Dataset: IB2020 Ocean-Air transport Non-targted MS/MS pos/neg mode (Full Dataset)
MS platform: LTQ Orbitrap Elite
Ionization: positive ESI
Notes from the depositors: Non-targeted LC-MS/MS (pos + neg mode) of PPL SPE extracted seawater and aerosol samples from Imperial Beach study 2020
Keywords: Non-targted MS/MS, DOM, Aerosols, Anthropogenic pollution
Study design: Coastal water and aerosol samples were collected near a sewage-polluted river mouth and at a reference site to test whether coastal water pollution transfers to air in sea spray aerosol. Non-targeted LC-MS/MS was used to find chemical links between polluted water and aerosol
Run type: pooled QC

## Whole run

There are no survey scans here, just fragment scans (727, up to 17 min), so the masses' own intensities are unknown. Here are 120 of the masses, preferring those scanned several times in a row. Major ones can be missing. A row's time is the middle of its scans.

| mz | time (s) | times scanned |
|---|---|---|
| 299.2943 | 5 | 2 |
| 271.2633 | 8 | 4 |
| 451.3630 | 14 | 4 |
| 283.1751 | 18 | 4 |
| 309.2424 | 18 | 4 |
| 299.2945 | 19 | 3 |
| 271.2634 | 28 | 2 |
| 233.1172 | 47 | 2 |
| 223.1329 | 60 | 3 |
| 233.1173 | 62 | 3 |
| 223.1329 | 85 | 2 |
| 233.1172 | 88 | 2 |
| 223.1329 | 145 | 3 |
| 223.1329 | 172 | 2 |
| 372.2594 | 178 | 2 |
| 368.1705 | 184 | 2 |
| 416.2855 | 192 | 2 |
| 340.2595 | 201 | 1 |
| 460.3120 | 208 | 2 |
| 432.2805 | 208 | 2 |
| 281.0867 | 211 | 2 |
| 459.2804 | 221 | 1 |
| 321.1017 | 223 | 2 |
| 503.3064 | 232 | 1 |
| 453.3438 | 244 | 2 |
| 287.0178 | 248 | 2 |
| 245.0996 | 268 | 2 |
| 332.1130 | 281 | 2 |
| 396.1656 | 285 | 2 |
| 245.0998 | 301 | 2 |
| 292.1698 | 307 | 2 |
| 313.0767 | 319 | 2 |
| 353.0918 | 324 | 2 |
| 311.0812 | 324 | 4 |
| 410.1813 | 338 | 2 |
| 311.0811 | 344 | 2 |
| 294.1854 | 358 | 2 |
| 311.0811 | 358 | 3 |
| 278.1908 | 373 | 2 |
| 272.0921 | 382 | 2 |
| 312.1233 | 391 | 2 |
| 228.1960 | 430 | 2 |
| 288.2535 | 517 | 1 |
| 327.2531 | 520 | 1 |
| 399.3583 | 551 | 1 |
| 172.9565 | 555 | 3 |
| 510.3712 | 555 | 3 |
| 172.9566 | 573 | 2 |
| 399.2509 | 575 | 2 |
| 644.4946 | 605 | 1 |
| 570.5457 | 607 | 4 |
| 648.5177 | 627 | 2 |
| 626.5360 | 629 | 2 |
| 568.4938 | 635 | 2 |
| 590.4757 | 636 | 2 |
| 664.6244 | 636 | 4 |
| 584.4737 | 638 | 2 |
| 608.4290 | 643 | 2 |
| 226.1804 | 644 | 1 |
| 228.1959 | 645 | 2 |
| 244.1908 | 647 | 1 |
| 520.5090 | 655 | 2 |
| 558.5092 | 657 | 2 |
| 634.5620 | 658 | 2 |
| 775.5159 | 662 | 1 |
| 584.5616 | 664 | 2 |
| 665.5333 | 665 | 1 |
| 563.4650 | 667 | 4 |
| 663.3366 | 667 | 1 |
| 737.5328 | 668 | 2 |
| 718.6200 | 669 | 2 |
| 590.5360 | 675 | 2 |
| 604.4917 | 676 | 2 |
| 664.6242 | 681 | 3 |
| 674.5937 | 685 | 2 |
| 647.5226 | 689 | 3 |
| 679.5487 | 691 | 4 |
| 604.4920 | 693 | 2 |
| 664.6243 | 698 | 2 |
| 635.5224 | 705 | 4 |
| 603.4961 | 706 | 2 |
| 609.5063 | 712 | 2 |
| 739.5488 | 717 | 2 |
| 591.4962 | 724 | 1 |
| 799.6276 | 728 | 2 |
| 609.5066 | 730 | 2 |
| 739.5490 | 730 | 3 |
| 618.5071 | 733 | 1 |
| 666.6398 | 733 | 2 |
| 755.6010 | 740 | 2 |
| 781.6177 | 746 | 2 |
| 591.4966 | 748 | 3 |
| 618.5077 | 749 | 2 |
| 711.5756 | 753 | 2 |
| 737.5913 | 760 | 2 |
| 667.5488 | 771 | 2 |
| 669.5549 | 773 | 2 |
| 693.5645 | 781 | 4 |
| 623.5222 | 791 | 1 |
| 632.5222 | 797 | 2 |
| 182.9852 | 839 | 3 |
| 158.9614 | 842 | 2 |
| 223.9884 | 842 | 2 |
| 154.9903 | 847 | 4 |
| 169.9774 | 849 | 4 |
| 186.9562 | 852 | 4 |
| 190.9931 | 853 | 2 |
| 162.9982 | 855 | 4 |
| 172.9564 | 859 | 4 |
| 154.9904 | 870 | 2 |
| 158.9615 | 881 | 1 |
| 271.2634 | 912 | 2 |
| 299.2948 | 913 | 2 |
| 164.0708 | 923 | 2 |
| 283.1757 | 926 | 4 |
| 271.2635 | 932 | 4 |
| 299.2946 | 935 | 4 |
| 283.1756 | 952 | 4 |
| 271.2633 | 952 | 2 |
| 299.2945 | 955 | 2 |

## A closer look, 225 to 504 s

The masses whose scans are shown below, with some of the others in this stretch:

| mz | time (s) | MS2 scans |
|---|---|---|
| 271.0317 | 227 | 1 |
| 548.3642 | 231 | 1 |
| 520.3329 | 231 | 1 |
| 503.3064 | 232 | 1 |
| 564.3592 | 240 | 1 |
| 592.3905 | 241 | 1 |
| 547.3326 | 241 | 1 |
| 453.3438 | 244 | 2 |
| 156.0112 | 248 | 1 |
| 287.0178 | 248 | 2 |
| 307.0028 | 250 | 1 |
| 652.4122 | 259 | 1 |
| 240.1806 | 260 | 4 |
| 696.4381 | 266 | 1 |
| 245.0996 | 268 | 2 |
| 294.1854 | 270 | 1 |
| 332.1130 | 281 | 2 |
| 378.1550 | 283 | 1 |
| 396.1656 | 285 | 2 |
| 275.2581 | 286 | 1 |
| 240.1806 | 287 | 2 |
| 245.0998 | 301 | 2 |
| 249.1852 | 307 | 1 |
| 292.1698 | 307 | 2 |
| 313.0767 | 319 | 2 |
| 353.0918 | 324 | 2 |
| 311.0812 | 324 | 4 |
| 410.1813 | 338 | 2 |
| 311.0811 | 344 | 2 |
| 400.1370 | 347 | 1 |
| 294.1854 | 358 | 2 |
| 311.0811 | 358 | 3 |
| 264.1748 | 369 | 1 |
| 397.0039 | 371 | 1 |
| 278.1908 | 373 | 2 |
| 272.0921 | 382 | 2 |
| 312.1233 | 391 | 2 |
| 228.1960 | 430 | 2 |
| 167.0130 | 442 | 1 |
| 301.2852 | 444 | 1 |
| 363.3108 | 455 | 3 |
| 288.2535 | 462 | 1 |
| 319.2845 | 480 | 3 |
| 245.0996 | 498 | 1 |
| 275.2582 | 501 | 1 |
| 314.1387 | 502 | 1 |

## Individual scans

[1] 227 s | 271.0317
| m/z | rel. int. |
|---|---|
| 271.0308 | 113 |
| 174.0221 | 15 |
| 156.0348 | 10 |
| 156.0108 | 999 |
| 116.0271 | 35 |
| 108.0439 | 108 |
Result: C9H10N4O2S2, seen as [M+H]+; assigned to sulfamethizole, Cc1nnc(NS(=O)(=O)c2ccc(N)cc2)s1. Class: Benzene and substituted derivatives.
Chance of each structure for C9H10N4O2S2 [M+H]+:
- sulfamethizole, Cc1nnc(NS(=O)(=O)c2ccc(N)cc2)s1, p=0.93
- other, p=0.07
Annotated peaks:
- 108.0439: C6H6NO+ loss of C3H5N3OS2
- 156.0108: C6H6NO2S+ (piece *S(=O)(=O)c1ccc(N)cc1)
- 271.0308: C9H11N4O2S2+ (precursor)

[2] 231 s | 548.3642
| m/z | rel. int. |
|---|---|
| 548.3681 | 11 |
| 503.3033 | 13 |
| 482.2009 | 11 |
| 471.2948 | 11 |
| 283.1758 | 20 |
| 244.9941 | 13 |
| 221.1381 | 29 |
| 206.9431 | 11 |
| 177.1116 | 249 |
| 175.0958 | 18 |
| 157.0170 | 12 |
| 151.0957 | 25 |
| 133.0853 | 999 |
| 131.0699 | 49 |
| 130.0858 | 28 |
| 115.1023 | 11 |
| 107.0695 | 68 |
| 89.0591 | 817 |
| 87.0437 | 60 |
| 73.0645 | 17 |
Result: C24H54NO12+; most likely C24H50O12 as [M+NH4]+. No structure assigned. Class: Organooxygen compounds.
Chance of each structure for C24H50O12 [M+NH4]+:
- CCOCCOCCOCCOCCOCCOCCOCCOCCOCCOCCOCCO (in silico), p=0.13
- other, p=0.87
Annotated peaks:
- 87.0437: C4H7O2+
- 89.0591: C4H9O2+
- 107.0695: C4H11O3+
- 131.0699: C6H11O3+
- 133.0853: C6H13O3+
- 177.1116: C8H17O4+

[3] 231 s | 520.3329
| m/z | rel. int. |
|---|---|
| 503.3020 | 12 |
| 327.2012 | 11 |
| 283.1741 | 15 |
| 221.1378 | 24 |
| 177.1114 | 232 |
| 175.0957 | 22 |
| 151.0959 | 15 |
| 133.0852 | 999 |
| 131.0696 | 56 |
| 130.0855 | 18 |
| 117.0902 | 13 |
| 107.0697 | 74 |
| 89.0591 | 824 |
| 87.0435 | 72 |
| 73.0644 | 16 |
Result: Neutral formula C22H46O12 ([M+NH4]+); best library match undecaethylene glycol, SMILES OCCOCCOCCOCCOCCOCCOCCOCCOCCOCCOCCO. No standard was run, so an isomer is possible. Class: Organooxygen compounds.
Annotated peaks:
- 73.0644: C4H9O+
- 87.0435: C4H7O2+
- 89.0591: C4H9O2+ (piece *CCOCCO)
- 131.0696: C6H11O3+
- 133.0852: C6H13O3+ (piece *CCOCCOCCO)
- 175.0957: C8H15O4+
- 177.1114: C8H17O4+ (piece *CCOCCOCCOCCO)
- 221.1378: C10H21O5+ (piece *CCOCCOCCOCCOCCO)

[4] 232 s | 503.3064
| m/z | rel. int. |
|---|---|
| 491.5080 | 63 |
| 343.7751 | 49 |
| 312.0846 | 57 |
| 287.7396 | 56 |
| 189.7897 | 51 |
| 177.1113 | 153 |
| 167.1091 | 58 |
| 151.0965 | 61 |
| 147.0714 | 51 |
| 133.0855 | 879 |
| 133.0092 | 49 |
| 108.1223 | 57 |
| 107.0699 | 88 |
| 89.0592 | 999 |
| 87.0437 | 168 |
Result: Appears at about the same time as scan 3, and the two masses fit one molecule, C22H46O12, as [M+NH4]+ there and [M+H]+ here. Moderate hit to undecaethylene glycol, OCCOCCOCCOCCOCCOCCOCCOCCOCCOCCOCCO; C22H46O12 as [M+H]+. The formula is firmer than the structure. Class: Organic oxygen compounds > Organooxygen compounds.
Annotated peaks:
- 87.0437: C4H7O2+
- 89.0592: C4H9O2+
- 107.0699: C4H11O3+
- 133.0855: C6H13O3+
- 177.1113: C8H17O4+

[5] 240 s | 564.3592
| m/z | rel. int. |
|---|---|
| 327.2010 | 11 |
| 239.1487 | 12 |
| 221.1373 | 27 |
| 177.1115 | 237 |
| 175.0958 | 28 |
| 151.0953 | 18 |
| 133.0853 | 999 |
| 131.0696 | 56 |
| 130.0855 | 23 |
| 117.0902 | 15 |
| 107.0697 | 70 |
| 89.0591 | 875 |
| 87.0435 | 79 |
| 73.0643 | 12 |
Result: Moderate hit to dodecaethylene glycol, OCCOCCOCCOCCOCCOCCOCCOCCOCCOCCOCCOCCO; C24H50O13 as [M+NH4]+. The formula is firmer than the structure. Belongs to Organic oxygen compounds > Organooxygen compounds.
Annotated peaks:
- 73.0643: C4H9O+
- 87.0435: C4H7O2+
- 89.0591: C4H9O2+
- 117.0902: C6H13O2+
- 131.0696: C6H11O3+
- 133.0853: C6H13O3+
- 175.0958: C8H15O4+
- 177.1115: C8H17O4+
- 221.1373: C10H21O5+

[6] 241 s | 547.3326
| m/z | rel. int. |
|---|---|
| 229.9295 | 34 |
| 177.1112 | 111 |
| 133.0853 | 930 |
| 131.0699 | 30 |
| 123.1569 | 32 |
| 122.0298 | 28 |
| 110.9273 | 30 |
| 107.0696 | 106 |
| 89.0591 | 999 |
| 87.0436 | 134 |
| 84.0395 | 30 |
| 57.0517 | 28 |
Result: Elutes with scan 5, and the two masses fit one molecule, C24H50O13, as [M+NH4]+ there and [M+H]+ here. Likely dodecaethylene glycol, OCCOCCOCCOCCOCCOCCOCCOCCOCCOCCOCCOCCO (C24H50O13, [M+H]+). Class: Organooxygen compounds.
Chance of each structure for C24H50O13 [M+H]+:
- dodecaethylene glycol, OCCOCCOCCOCCOCCOCCOCCOCCOCCOCCOCCOCCO, p=0.84
- other, p=0.16
Annotated peaks:
- 87.0436: C4H7O2+
- 89.0591: C4H9O2+ (piece *CCOCCO)
- 107.0696: C4H11O3+ (piece *OCCOCCO)
- 133.0853: C6H13O3+ (piece *CCOCCOCCO)
- 177.1112: C8H17O4+ (piece *CCOCCOCCOCCO)

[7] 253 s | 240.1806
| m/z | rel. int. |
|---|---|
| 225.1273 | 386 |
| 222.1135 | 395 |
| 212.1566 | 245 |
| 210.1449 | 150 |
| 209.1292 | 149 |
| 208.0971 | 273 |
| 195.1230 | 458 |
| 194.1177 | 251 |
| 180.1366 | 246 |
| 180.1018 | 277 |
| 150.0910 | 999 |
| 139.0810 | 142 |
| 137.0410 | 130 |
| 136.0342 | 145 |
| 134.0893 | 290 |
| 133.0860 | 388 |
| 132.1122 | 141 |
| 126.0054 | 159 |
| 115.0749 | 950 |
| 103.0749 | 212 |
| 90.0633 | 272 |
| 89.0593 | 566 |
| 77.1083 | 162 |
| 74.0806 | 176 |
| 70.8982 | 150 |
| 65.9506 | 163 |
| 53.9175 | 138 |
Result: Ion formula probably C10H26NO5+. This spectrum alone may not be enough to confirm it.

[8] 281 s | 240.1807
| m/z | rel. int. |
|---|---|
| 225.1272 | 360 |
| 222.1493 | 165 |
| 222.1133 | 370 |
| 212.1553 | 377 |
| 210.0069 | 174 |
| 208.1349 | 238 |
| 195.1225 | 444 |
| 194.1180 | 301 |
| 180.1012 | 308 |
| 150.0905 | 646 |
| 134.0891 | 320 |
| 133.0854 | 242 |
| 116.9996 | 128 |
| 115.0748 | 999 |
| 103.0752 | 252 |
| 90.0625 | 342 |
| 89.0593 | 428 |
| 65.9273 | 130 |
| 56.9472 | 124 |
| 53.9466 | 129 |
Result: Ion formula probably C10H26NO5+. This spectrum alone may not be enough to confirm it.

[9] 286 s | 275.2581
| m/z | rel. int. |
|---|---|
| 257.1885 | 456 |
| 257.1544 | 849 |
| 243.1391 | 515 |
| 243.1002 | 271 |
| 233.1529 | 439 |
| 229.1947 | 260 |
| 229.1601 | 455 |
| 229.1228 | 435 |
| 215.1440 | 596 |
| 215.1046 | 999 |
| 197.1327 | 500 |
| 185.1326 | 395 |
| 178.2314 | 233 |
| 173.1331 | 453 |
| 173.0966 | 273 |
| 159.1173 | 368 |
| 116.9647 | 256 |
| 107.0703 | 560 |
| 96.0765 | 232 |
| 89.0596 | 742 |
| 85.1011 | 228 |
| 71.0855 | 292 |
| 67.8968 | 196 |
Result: Fragments with one fitting formula: 89.0596 C4H9O2+, 85.1011 C6H13+, 71.0855 C5H11+.

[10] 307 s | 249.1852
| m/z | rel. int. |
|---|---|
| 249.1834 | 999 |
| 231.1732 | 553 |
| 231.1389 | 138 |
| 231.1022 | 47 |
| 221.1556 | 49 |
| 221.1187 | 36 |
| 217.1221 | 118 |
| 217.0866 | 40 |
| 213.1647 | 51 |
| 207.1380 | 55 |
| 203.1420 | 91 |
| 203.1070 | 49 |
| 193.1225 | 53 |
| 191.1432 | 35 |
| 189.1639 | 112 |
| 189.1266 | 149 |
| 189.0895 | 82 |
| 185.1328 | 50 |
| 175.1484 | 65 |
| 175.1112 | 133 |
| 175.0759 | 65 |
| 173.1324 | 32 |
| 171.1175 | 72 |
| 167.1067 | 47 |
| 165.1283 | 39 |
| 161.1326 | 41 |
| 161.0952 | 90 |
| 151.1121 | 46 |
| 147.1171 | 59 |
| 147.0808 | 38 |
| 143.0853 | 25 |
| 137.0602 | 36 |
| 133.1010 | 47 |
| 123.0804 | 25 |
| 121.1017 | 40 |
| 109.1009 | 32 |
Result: Ion formula probably C16H25O2+. This spectrum alone may not be enough to confirm it.
Annotated peaks:
- 109.1009: C8H13+ loss of C8H12O2
- 123.0804: C8H11O+ loss of C8H14O
- 133.1010: C10H13+ loss of C6H12O2
- 161.0952: C11H13O+ loss of C5H12O
- 161.1326: C12H17+ loss of C4H8O2
- 167.1067: C10H15O2+ loss of C6H10
- 173.1324: C13H17+ loss of C3H8O2
- 175.1112: C12H15O+ loss of C4H10O
- 189.1266: C13H17O+ loss of C3H8O
- 203.1420: C14H19O+ loss of C2H6O
- 231.1732: C16H23O+ loss of H2O
- 249.1834: C16H25O2+ (precursor)

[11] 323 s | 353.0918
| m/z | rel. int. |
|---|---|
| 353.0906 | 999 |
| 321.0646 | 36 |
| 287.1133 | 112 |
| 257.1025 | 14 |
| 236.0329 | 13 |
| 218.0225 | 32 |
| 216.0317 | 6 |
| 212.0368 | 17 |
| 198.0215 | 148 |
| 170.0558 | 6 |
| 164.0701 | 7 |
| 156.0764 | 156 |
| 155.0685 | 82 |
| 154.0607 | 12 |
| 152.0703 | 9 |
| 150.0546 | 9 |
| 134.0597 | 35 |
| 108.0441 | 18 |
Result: [M+H]+ of N4-Acetylsulfadimethoxine (C14H16N4O5S); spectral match. COc1cc(OC)nc(NS(=O)(=O)c2ccc(NC(C)=O)cc2)n1. (Benzenoids / Benzene and substituted derivatives).
Annotated peaks:
- 108.0441: C6H6NO+
- 134.0597: C8H8NO+ (piece *c1ccc(NC(C)=O)cc1)
- 150.0546: C8H8NO2+
- 154.0607: C6H8N3O2+ (piece *Nc1nc(OC)cc(OC)n1)
- 155.0685: C6H9N3O2+•
- 156.0764: C6H10N3O2+ (piece *Nc1nc(OC)cc(OC)n1)
- 164.0701: C9H10NO2+ loss of C5H7N3O3S
- 198.0215: C8H8NO3S+ (piece *S(=O)(=O)c1ccc(NC(C)=O)cc1)
- 212.0368: C9H10NO3S+ loss of C5H7N3O2
- 218.0225: C6H8N3O4S+ (piece *S(=O)(=O)Nc1nc(OC)cc(OC)n1)
- 257.1025: C13H13N4O2+ loss of CH4O3S
- 287.1133: C14H15N4O3+ loss of H2O2S
- 321.0646: C13H13N4O4S+ loss of CH4O
- 353.0906: C14H17N4O5S+ (precursor)

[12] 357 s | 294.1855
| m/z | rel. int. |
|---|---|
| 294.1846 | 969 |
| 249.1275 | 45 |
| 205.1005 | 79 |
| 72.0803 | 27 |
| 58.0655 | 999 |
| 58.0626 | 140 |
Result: Composition C20H24NO+; not identified further.
Annotated peaks:
- 58.0655: C3H8N+
- 205.1005: C16H13+ loss of C4H11NO
- 294.1846: C20H24NO+ (precursor)

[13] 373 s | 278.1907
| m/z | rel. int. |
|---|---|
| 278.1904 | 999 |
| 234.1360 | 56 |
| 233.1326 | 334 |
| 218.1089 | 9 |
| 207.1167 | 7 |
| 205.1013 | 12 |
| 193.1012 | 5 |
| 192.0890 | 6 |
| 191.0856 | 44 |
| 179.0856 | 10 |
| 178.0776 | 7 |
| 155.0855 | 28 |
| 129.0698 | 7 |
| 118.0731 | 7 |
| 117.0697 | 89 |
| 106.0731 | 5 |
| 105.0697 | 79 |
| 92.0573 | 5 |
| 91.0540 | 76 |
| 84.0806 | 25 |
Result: Composition C20H24N+; not identified further.

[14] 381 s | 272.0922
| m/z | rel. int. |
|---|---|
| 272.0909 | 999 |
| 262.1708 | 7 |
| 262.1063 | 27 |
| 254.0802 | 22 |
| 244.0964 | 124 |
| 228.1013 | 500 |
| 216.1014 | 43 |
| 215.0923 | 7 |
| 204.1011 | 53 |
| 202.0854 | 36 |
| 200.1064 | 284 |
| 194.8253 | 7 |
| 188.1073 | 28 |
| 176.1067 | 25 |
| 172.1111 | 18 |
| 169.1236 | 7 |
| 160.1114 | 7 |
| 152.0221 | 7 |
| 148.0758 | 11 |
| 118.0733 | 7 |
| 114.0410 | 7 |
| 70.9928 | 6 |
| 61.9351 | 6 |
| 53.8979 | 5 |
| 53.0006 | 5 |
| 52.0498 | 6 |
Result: Composition C15H14NO4+; not identified further.
Annotated peaks:
- 200.1064: C13H14NO+ loss of C2O3
- 202.0854: C12H12NO2+ loss of C3H2O2
- 216.1014: C13H14NO2+ loss of C2O2
- 228.1013: C14H14NO2+ loss of CO2
- 244.0964: C14H14NO3+ loss of CO
- 254.0802: C15H12NO3+ loss of H2O
- 272.0909: C15H14NO4+ (precursor)

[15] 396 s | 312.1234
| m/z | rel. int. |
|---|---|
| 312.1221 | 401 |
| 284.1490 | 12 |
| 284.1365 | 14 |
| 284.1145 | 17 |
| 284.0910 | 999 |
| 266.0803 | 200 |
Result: C18H18NO4+; most likely C18H17NO4 as [M+H]+. No structure assigned.
Annotated peaks:
- 266.0803: C16H12NO3+ loss of C2H6O
- 284.0910: C16H14NO4+ loss of C2H4
- 312.1221: C18H18NO4+ (precursor)

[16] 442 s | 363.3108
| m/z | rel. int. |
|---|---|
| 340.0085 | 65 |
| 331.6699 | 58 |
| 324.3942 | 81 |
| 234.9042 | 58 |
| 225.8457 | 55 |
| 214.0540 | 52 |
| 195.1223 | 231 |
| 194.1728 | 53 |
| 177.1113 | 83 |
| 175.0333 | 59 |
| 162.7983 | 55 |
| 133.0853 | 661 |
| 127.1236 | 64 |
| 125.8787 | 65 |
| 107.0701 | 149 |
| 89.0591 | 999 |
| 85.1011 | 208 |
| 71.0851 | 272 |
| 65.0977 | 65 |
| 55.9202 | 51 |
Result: Likely 3,6,9,12-Tetraoxatetracosan-1-ol, CCCCCCCCCCCCOCCOCCOCCOCCO or a close isomer (C20H42O5, [M+H]+). Class: Organooxygen compounds.
Chance of each structure for C20H42O5 [M+H]+:
- 3,6,9,12-Tetraoxatetracosan-1-ol, CCCCCCCCCCCCOCCOCCOCCOCCO, p=0.31
- 2-[2-[2-[2-(3-methylundecoxy)ethoxy]ethoxy]ethoxy]ethanol, CCCCCCCCC(C)CCOCCOCCOCCOCCO, p=0.04
- other, p=0.65
Annotated peaks:
- 71.0851: C5H11+
- 85.1011: C6H13+
- 107.0701: C4H11O3+
- 195.1223: C8H19O5+ loss of C12H24

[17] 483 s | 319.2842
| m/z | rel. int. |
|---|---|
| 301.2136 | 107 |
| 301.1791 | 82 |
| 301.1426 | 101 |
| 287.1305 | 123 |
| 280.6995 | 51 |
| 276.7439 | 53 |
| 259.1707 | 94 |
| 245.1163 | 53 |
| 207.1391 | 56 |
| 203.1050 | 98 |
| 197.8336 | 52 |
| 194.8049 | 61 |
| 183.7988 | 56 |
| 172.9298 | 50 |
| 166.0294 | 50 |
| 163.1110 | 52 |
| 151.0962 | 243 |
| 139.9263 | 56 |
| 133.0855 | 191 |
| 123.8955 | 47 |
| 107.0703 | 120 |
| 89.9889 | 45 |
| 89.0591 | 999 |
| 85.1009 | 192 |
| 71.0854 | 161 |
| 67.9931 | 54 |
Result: Likely Triethylene Glycol Monododecyl Ether, CCCCCCCCCCCCOCCOCCOCCO or a close isomer (C18H38O4, [M+H]+). Class: Organooxygen compounds.
Chance of each structure for C18H38O4 [M+H]+:
- Triethylene Glycol Monododecyl Ether, CCCCCCCCCCCCOCCOCCOCCO, p=0.29
- other, p=0.71
Annotated peaks:
- 71.0854: C5H11+
- 85.1009: C6H13+
- 107.0703: C4H11O3+
- 151.0962: C6H15O4+ loss of C12H24

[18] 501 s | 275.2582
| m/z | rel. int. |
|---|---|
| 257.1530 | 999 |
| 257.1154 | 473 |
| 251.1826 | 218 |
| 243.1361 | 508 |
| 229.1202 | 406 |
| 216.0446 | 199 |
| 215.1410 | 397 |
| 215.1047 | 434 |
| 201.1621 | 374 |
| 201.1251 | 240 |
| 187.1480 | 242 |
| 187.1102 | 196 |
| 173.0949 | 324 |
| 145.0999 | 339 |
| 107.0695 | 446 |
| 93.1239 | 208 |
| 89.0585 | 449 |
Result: Fragments with one fitting formula: 107.0695 C4H11O3+.

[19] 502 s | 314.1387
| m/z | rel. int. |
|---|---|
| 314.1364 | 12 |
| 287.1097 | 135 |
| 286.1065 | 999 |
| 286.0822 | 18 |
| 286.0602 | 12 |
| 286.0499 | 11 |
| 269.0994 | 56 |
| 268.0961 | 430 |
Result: C18H19NO4, seen as [M+H]+; assigned to Coumarin 314, CCOC(=O)c1cc2cc3c4c(c2oc1=O)CCCN4CCC3. Class: Coumarins and derivatives.
Chance of each structure for C18H19NO4 [M+H]+:
- Coumarin 314, CCOC(=O)c1cc2cc3c4c(c2oc1=O)CCCN4CCC3, p=0.92
- other, p=0.08
Annotated peaks:
- 268.0961: C16H14NO3+ loss of C2H6O
- 286.1065: C16H16NO4+ loss of C2H4
- 314.1364: C18H20NO4+ (precursor)

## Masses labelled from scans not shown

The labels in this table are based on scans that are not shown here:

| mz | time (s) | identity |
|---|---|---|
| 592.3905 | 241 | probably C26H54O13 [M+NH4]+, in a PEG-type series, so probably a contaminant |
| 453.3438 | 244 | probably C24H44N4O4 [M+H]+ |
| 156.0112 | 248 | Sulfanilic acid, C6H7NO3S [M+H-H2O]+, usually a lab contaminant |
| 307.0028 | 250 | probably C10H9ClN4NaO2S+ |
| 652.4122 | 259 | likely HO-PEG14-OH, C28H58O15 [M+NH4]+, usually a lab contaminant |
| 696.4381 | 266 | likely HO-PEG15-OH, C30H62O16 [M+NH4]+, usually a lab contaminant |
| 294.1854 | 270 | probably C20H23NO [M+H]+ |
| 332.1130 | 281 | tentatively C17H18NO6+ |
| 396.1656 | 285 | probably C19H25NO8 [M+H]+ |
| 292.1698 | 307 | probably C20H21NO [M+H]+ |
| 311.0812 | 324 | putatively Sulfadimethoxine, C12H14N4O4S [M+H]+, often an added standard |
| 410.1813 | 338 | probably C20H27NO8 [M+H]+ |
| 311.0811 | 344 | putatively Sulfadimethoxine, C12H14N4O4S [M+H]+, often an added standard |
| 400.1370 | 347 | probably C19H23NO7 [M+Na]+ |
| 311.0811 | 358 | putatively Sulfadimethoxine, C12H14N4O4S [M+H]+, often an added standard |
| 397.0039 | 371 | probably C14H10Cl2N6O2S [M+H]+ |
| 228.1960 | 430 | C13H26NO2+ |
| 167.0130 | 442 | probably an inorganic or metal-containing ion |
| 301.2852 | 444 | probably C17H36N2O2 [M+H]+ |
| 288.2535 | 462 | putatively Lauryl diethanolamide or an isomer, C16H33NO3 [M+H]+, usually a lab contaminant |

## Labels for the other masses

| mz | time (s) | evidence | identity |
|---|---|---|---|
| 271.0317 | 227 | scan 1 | sulfamethizole, C9H10N4O2S2 [M+H]+, often an added standard |
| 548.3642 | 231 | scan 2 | probably C24H50O12 [M+NH4]+, in a PEG-type series, so probably a contaminant |
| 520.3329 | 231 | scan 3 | putatively undecaethylene glycol, C22H46O12 [M+NH4]+, usually a lab contaminant |
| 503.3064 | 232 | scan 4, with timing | probably [M+H]+ of the molecule that gives 520.3329 (putatively undecaethylene glycol), usually a lab contaminant |
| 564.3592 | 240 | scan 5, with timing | probably [M+NH4]+ of the molecule that gives 547.3326 (likely dodecaethylene glycol), usually a lab contaminant |
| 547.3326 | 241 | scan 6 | likely dodecaethylene glycol, C24H50O13 [M+H]+, usually a lab contaminant |
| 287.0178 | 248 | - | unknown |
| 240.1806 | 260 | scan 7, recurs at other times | tentatively C10H26NO5+ (perhaps background, or a peak's tail) |
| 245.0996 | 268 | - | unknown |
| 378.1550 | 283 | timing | probably [M+H-H2O]+ of the molecule that gives 396.1656 (C19H25NO8) |
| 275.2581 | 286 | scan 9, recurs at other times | unknown (perhaps background, or a peak's tail) |
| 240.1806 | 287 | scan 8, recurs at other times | tentatively C10H26NO5+ (perhaps background, or a peak's tail) |
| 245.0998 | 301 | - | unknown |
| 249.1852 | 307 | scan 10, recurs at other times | tentatively C16H25O2+ (perhaps background, or a peak's tail) |
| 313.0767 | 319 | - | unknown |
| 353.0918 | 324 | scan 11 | putatively N4-Acetylsulfadimethoxine, C14H16N4O5S [M+H]+ |
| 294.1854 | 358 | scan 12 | C20H24NO+ |
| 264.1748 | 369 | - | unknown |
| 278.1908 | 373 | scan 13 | probably C20H24N+ |
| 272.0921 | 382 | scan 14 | C15H14NO4+ |
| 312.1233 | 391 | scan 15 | probably C18H17NO4 [M+H]+ |
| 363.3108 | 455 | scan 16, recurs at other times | likely 3,6,9,12-Tetraoxatetracosan-1-ol or an isomer, C20H42O5 [M+H]+, usually a lab contaminant (perhaps background, or a peak's tail) |
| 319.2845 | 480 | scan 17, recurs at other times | likely Triethylene Glycol Monododecyl Ether or an isomer, C18H38O4 [M+H]+, usually a lab contaminant (perhaps background, or a peak's tail) |
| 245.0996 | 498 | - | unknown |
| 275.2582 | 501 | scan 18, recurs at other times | unknown (perhaps background, or a peak's tail) |
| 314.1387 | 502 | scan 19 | Coumarin 314, C18H19NO4 [M+H]+, usually a lab contaminant |

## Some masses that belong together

- At 231 s, 2 masses probably come from one molecule, putatively undecaethylene glycol (C22H46O12), usually a lab contaminant: 520.3329 [M+NH4]+ and 503.3064 [M+H]+.
- At 241 s, 2 masses probably come from one molecule, likely dodecaethylene glycol (C24H50O13), usually a lab contaminant: 547.3326 [M+H]+ and 564.3592 [M+NH4]+.
- At 285 s, 2 masses probably come from one molecule, C19H25NO8: 396.1656 [M+H]+ and 378.1550 [M+H-H2O]+.